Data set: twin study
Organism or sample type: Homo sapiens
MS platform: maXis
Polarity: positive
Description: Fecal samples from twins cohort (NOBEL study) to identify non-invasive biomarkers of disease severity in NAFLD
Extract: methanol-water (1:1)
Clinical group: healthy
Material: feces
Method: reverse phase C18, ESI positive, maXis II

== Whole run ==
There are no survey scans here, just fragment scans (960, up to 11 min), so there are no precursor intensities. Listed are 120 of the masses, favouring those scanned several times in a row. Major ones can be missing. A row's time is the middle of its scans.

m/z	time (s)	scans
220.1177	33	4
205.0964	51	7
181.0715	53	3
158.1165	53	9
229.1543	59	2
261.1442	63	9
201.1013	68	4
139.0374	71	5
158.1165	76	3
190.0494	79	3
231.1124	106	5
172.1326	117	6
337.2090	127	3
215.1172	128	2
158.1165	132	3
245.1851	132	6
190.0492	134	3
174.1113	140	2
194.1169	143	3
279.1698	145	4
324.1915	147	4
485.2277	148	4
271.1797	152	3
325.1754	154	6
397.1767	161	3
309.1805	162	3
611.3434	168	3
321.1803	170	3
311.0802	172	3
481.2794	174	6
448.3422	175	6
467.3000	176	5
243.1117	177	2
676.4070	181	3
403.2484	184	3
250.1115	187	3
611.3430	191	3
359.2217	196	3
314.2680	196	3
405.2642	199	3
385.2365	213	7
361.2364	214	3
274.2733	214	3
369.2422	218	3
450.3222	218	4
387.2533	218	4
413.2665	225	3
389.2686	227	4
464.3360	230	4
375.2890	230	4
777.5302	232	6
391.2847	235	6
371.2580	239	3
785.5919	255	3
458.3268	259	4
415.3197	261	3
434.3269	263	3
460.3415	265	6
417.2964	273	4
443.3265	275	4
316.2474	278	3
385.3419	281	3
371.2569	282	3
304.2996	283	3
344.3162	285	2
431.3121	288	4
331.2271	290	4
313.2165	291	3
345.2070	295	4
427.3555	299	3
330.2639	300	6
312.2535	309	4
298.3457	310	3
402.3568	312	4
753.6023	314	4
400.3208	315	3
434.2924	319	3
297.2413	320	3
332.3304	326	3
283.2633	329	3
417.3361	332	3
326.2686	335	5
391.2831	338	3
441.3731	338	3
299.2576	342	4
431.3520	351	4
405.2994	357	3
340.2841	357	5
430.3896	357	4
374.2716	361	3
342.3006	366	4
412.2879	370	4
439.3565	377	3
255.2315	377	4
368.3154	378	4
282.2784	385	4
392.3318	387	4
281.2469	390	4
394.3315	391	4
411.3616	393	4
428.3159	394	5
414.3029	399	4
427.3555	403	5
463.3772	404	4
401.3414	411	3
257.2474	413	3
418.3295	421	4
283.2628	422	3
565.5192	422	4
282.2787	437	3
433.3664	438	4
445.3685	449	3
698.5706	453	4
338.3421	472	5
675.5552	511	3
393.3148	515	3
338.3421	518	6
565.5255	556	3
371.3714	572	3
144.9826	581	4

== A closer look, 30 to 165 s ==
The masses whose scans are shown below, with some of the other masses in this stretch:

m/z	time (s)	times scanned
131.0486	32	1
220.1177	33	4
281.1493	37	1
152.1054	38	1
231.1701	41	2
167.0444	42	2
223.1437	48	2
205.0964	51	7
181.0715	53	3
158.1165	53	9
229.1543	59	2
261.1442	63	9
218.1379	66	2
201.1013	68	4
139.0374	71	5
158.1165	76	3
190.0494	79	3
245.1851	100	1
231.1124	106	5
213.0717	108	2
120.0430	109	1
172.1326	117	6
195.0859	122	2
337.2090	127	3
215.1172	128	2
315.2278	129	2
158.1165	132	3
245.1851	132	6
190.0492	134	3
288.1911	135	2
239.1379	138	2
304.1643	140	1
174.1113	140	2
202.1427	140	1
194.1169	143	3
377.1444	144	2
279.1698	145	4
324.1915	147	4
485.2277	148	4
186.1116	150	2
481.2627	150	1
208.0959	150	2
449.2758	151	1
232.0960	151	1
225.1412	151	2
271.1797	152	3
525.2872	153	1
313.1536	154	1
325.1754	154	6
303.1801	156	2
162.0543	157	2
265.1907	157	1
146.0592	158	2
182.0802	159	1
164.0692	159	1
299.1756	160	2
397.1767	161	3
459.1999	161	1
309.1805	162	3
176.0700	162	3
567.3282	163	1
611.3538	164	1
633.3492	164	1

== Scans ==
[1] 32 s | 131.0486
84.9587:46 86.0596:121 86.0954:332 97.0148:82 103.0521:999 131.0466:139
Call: Neutral losses: CO to 103.0521. Formula: undetermined. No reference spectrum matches.

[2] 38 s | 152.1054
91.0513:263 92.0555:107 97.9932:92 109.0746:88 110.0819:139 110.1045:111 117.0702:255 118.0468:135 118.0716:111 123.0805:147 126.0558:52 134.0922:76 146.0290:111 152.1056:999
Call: Fragments with one fitting formula: 123.0805 C8H11O+, 109.0746 C6H9N2+. Formula: undetermined. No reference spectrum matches.

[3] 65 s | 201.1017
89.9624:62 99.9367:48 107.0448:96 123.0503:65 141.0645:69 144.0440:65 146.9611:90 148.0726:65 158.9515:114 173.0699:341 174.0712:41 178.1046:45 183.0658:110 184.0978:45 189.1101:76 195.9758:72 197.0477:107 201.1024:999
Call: C12H13N2O+; most likely C12H12N2O as [M+H]+. No structure assigned.

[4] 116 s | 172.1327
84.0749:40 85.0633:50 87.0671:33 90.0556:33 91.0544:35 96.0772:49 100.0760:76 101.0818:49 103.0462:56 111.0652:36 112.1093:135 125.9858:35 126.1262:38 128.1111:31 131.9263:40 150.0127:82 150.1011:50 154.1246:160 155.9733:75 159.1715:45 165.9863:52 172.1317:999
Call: Tentative composition C9H18NO2+.

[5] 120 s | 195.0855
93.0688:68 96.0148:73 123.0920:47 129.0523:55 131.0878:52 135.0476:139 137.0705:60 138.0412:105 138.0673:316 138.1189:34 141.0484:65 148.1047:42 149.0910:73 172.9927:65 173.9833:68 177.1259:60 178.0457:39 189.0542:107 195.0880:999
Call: Fragments with one fitting formula: 149.0910 C5H13N2O3+. Formula: undetermined. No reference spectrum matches.

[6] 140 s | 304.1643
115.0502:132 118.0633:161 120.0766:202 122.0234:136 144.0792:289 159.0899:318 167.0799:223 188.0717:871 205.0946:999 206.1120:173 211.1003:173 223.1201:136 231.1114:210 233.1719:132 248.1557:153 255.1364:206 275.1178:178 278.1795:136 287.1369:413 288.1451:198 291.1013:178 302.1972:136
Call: Tentatively Val-trp, CC(C)C(N)C(=O)NC(Cc1c[nH]c2ccccc12)C(=O)O or a related isomer (C16H21N3O3, [M+H]+).

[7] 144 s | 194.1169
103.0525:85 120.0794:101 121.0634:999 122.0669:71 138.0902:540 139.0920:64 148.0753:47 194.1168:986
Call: C11H16NO2+; most likely C11H15NO2 as [M+H]+. No structure assigned.
Fragment ions: 194.1168 = C11H16NO2+ (precursor); 148.0753 = C9H10NO+ (loss of C2H6O); 138.0902 = C8H12NO+ (loss of C3H4O); 121.0634 = C8H9O+ (loss of C3H7NO); 120.0794 = C8H10N+ (loss of C3H6O2)
Structure candidates for C11H15NO2 [M+H]+, most likely first: N-[2-(4-hydroxyphenyl)ethyl]propanamide, CCC(=O)NCCc1ccc(O)cc1 0.47; something else 0.53

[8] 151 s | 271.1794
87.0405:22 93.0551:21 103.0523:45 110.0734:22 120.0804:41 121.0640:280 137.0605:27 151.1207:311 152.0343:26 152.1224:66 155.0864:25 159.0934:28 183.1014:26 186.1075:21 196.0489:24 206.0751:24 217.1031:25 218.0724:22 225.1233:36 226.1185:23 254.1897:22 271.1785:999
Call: Tentative composition C17H23N2O+. A better scan would help confirm this.

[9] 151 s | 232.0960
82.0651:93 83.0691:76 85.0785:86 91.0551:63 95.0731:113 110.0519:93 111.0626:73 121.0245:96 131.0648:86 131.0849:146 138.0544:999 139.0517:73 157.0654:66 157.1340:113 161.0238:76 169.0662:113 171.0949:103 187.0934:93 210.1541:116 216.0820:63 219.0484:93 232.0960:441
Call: Tentative composition C13H14NO3+.
Fragment ions: 232.0960 = C13H14NO3+ (precursor); 138.0544 = C7H8NO2+ (loss of C6H6O); 131.0849 = C10H11+ (loss of C3H3NO3); 82.0651 = C5H8N+ (loss of C8H6O3)

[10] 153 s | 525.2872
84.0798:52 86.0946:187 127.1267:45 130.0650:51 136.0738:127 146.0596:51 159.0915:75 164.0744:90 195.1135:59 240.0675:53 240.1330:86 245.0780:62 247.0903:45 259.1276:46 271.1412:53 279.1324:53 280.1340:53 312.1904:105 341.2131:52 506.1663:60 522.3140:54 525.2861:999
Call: Fragments with one fitting formula: 130.0650 C9H8N+, 84.0798 C5H10N+. Formula: undetermined. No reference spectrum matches.

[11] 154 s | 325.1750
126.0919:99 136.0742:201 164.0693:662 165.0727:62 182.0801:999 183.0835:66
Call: C16H25N2O5+; most likely C16H24N2O5 as [M+H]+. No structure assigned. A better scan would help confirm this.
Fragment ions: 182.0801 = C9H12NO3+ (loss of C7H13NO2); 164.0693 = C9H10NO2+ (loss of C7H15NO3); 136.0742 = C8H10NO+ (loss of C8H15NO4)

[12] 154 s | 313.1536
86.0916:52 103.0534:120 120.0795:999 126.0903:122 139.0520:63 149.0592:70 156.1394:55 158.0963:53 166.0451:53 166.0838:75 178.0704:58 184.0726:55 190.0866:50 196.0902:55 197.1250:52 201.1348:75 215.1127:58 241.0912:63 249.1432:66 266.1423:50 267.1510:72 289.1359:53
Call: Tentatively Phe-Phe, NC(Cc1ccccc1)C(=O)NC(Cc1ccccc1)C(=O)O or a related isomer (C18H20N2O3, [M+H]+).
Fragment ions: 158.0963 = C11H12N+ (loss of C7H9NO3); 149.0592 = C9H9O2+ (loss of C9H12N2O); 126.0903 = C7H12NO+ (loss of C11H9NO2); 120.0795 = C8H10N+ (loss of C10H11NO3); 103.0534 = C8H7+

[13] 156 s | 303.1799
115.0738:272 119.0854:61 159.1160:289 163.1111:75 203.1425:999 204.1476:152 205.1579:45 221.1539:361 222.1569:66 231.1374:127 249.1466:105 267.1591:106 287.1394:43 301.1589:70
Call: C15H27O6+; most likely C15H26O6 as [M+H]+. No structure assigned.
Fragment ions: 267.1591 = C15H23O4+ (loss of 2 H2O); 249.1466 = C15H21O3+ (loss of 3 H2O); 231.1374 = C15H19O2+; 205.1579 = C14H21O+; 203.1425 = C14H19O+; 163.1111 = C11H15O+; 159.1160 = C12H15+; 119.0854 = C9H11+; 115.0738 = C6H11O2+ (loss of C9H16O4)

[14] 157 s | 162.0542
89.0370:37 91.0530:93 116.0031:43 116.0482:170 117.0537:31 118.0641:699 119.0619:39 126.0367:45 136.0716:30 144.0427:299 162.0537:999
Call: [M+H]+, C9H7NO2, O=C(O)c1c[nH]c2ccccc12, Indole-3-carboxylic acid [level 2].
Fragment ions: 162.0537 = C9H8NO2+ (precursor); 144.0427 = C9H6NO+ (loss of H2O); 118.0641 = C8H8N+ (loss of CO2); 116.0482 = C8H6N+ (loss of CH2O2); 91.0530 = C7H7+ (loss of C2HNO2); 89.0370 = C7H5+ (loss of C2H3NO2)

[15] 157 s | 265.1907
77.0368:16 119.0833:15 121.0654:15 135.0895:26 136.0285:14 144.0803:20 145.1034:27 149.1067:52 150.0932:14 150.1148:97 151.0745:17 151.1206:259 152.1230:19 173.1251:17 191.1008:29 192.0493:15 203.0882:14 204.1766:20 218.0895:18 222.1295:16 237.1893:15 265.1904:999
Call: Tentative composition C15H25N2O2+.

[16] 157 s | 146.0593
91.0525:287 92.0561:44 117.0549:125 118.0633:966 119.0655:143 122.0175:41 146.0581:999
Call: Tentative composition C9H8NO+. A better scan would help confirm this.

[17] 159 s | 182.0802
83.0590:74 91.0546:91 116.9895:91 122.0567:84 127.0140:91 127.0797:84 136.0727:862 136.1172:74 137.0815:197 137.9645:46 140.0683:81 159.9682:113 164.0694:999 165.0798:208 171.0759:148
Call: Ion formula C9H12NO3+; adduct and structure open. A better scan would help confirm this.

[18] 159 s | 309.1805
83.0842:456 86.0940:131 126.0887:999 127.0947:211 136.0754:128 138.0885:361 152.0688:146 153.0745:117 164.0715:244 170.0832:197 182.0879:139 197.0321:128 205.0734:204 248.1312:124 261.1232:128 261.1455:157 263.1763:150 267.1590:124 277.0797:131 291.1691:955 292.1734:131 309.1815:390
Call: C16H25N2O4+; most likely C16H24N2O4 as [M+H]+. No structure assigned. Much of the strong signal is not assigned to this ion.

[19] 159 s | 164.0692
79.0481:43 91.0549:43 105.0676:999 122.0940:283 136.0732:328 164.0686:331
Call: Ion formula C9H10NO2+; adduct and structure open. A better scan would help confirm this. Much of the strong signal is not assigned to this ion.

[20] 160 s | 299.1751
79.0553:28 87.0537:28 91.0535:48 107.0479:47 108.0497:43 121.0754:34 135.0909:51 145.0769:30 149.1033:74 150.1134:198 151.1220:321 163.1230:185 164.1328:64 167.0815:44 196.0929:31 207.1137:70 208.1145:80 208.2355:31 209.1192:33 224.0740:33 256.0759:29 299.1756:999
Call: Tentative composition C18H23N2O2+.
Fragment ions: 299.1756 = C18H23N2O2+ (precursor); 167.0815 = C8H11N2O2+ (loss of C10H12); 151.1220 = C9H15N2+ (loss of C9H8O2); 150.1134 = C9H14N2+•; 135.0909 = C8H11N2+ (loss of C10H12O2); 121.0754 = C7H9N2+ (loss of C11H14O2); 107.0479 = C7H7O+ (loss of C11H16N2O); 91.0535 = C7H7+; 87.0537 = C3H7N2O+

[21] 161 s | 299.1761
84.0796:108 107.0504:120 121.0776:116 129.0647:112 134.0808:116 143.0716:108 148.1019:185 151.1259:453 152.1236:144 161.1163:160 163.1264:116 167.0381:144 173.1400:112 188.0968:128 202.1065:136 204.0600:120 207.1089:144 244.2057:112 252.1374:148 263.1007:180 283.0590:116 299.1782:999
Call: Fragments with one fitting formula: 134.0808 C5H12NO3+, 129.0647 C5H9N2O2+, 84.0796 C5H10N+. Formula: undetermined. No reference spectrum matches.

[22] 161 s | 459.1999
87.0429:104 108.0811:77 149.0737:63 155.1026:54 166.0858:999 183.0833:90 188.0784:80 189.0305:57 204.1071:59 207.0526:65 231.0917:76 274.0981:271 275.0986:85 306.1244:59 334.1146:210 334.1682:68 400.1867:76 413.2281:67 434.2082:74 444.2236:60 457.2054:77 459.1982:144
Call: Fragments with one fitting formula: 108.0811 C7H10N+, 87.0429 C4H7O2+. Formula: undetermined. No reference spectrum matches.

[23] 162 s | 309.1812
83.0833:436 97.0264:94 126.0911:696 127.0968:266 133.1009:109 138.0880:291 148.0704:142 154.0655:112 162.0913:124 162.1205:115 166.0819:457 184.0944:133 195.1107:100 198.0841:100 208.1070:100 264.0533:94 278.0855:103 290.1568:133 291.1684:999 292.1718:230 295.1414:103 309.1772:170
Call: Tentative composition C16H25N2O4+. Much of the strong signal is not assigned to this ion.

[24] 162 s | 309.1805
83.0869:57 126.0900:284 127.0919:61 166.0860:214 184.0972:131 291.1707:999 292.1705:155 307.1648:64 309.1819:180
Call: Tentative composition C16H25N2O4+. A better scan would help confirm this.

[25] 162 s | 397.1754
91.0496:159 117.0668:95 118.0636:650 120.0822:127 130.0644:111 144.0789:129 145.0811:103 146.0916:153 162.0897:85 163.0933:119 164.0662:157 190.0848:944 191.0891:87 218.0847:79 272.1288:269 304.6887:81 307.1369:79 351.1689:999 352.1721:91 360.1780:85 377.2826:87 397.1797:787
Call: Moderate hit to Benazeprilat, O=C(O)CN1C(=O)C(NC(CCc2ccccc2)C(=O)O)CCc2ccccc21; C22H24N2O5 as [M+H]+. The formula is firmer than the structure.
Fragment ions: 351.1689 = C21H23N2O3+ (loss of CH2O2); 190.0848 = C11H12NO2+; 162.0897 = C10H12NO+; 144.0789 = C10H10N+; 130.0644 = C9H8N+; 118.0636 = C8H8N+; 91.0496 = C2H7N2O2+

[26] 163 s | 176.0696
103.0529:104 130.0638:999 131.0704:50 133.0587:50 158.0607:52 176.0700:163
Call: Likely Indole-3-acetic acid, O=C(O)Cc1c[nH]c2ccccc12 (C10H9NO2, [M+H]+). Likely class: Indoles and derivatives.
Fragment ions: 176.0700 = C10H10NO2+ (precursor); 130.0638 = C9H8N+ indolylmethyl (quinolinium); 103.0529 = C8H7+ (loss of C2H3NO2)
Structure candidates for C10H9NO2 [M+H]+, most likely first: Indole-3-acetic acid, O=C(O)Cc1c[nH]c2ccccc12 0.71; something else 0.29

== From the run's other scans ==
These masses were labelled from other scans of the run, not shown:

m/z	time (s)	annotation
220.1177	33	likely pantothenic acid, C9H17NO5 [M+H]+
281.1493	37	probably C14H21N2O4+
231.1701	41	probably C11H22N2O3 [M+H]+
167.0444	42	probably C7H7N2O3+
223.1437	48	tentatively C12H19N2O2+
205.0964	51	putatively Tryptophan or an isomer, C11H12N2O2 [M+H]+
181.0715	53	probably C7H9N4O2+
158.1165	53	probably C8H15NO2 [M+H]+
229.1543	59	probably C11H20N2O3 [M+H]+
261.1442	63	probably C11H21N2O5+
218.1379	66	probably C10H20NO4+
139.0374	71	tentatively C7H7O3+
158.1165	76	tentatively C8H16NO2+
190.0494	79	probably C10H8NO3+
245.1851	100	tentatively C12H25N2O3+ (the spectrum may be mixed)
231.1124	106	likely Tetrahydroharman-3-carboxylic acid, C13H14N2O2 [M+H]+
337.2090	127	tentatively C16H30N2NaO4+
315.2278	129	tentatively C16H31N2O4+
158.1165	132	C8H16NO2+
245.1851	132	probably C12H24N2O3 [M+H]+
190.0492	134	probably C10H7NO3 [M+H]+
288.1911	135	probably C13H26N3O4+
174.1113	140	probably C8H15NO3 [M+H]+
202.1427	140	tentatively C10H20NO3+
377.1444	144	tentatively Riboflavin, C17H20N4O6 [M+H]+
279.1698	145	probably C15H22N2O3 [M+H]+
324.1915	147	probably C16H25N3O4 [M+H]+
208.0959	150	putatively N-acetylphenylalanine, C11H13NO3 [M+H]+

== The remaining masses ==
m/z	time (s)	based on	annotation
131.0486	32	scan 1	not assigned
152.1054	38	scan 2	not assigned
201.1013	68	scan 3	probably C12H12N2O [M+H]+
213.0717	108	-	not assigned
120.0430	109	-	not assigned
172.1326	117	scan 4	tentatively C9H18NO2+
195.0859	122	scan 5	not assigned
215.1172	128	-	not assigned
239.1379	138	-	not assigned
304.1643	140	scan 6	tentatively Val-trp or an isomer, C16H21N3O3 [M+H]+
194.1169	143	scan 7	probably C11H15NO2 [M+H]+
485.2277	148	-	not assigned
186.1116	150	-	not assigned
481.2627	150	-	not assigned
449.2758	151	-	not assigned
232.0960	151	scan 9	tentatively C13H14NO3+
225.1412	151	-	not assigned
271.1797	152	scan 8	tentatively C17H23N2O+
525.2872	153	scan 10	not assigned
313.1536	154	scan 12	tentatively Phe-Phe or an isomer, C18H20N2O3 [M+H]+
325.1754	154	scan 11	probably C16H24N2O5 [M+H]+
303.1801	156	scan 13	probably C15H26O6 [M+H]+
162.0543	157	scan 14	putatively Indole-3-carboxylic acid, C9H7NO2 [M+H]+
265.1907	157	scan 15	tentatively C15H25N2O2+
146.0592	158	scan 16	tentatively C9H8NO+
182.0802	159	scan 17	probably C9H12NO3+
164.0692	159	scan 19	probably C9H10NO2+ (the spectrum may be mixed)
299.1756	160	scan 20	tentatively C18H23N2O2+
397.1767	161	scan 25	tentatively Benazeprilat or an isomer, C22H24N2O5 [M+H]+
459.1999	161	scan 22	not assigned
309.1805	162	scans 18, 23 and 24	probably C16H24N2O4 [M+H]+ (the spectrum may be mixed)
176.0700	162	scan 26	likely Indole-3-acetic acid, C10H9NO2 [M+H]+
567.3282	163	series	likely a PEG-type polymer or detergent, in a series 44.026 Da apart in neutral mass
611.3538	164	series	likely a PEG-type polymer or detergent, in a series 44.026 Da apart in neutral mass
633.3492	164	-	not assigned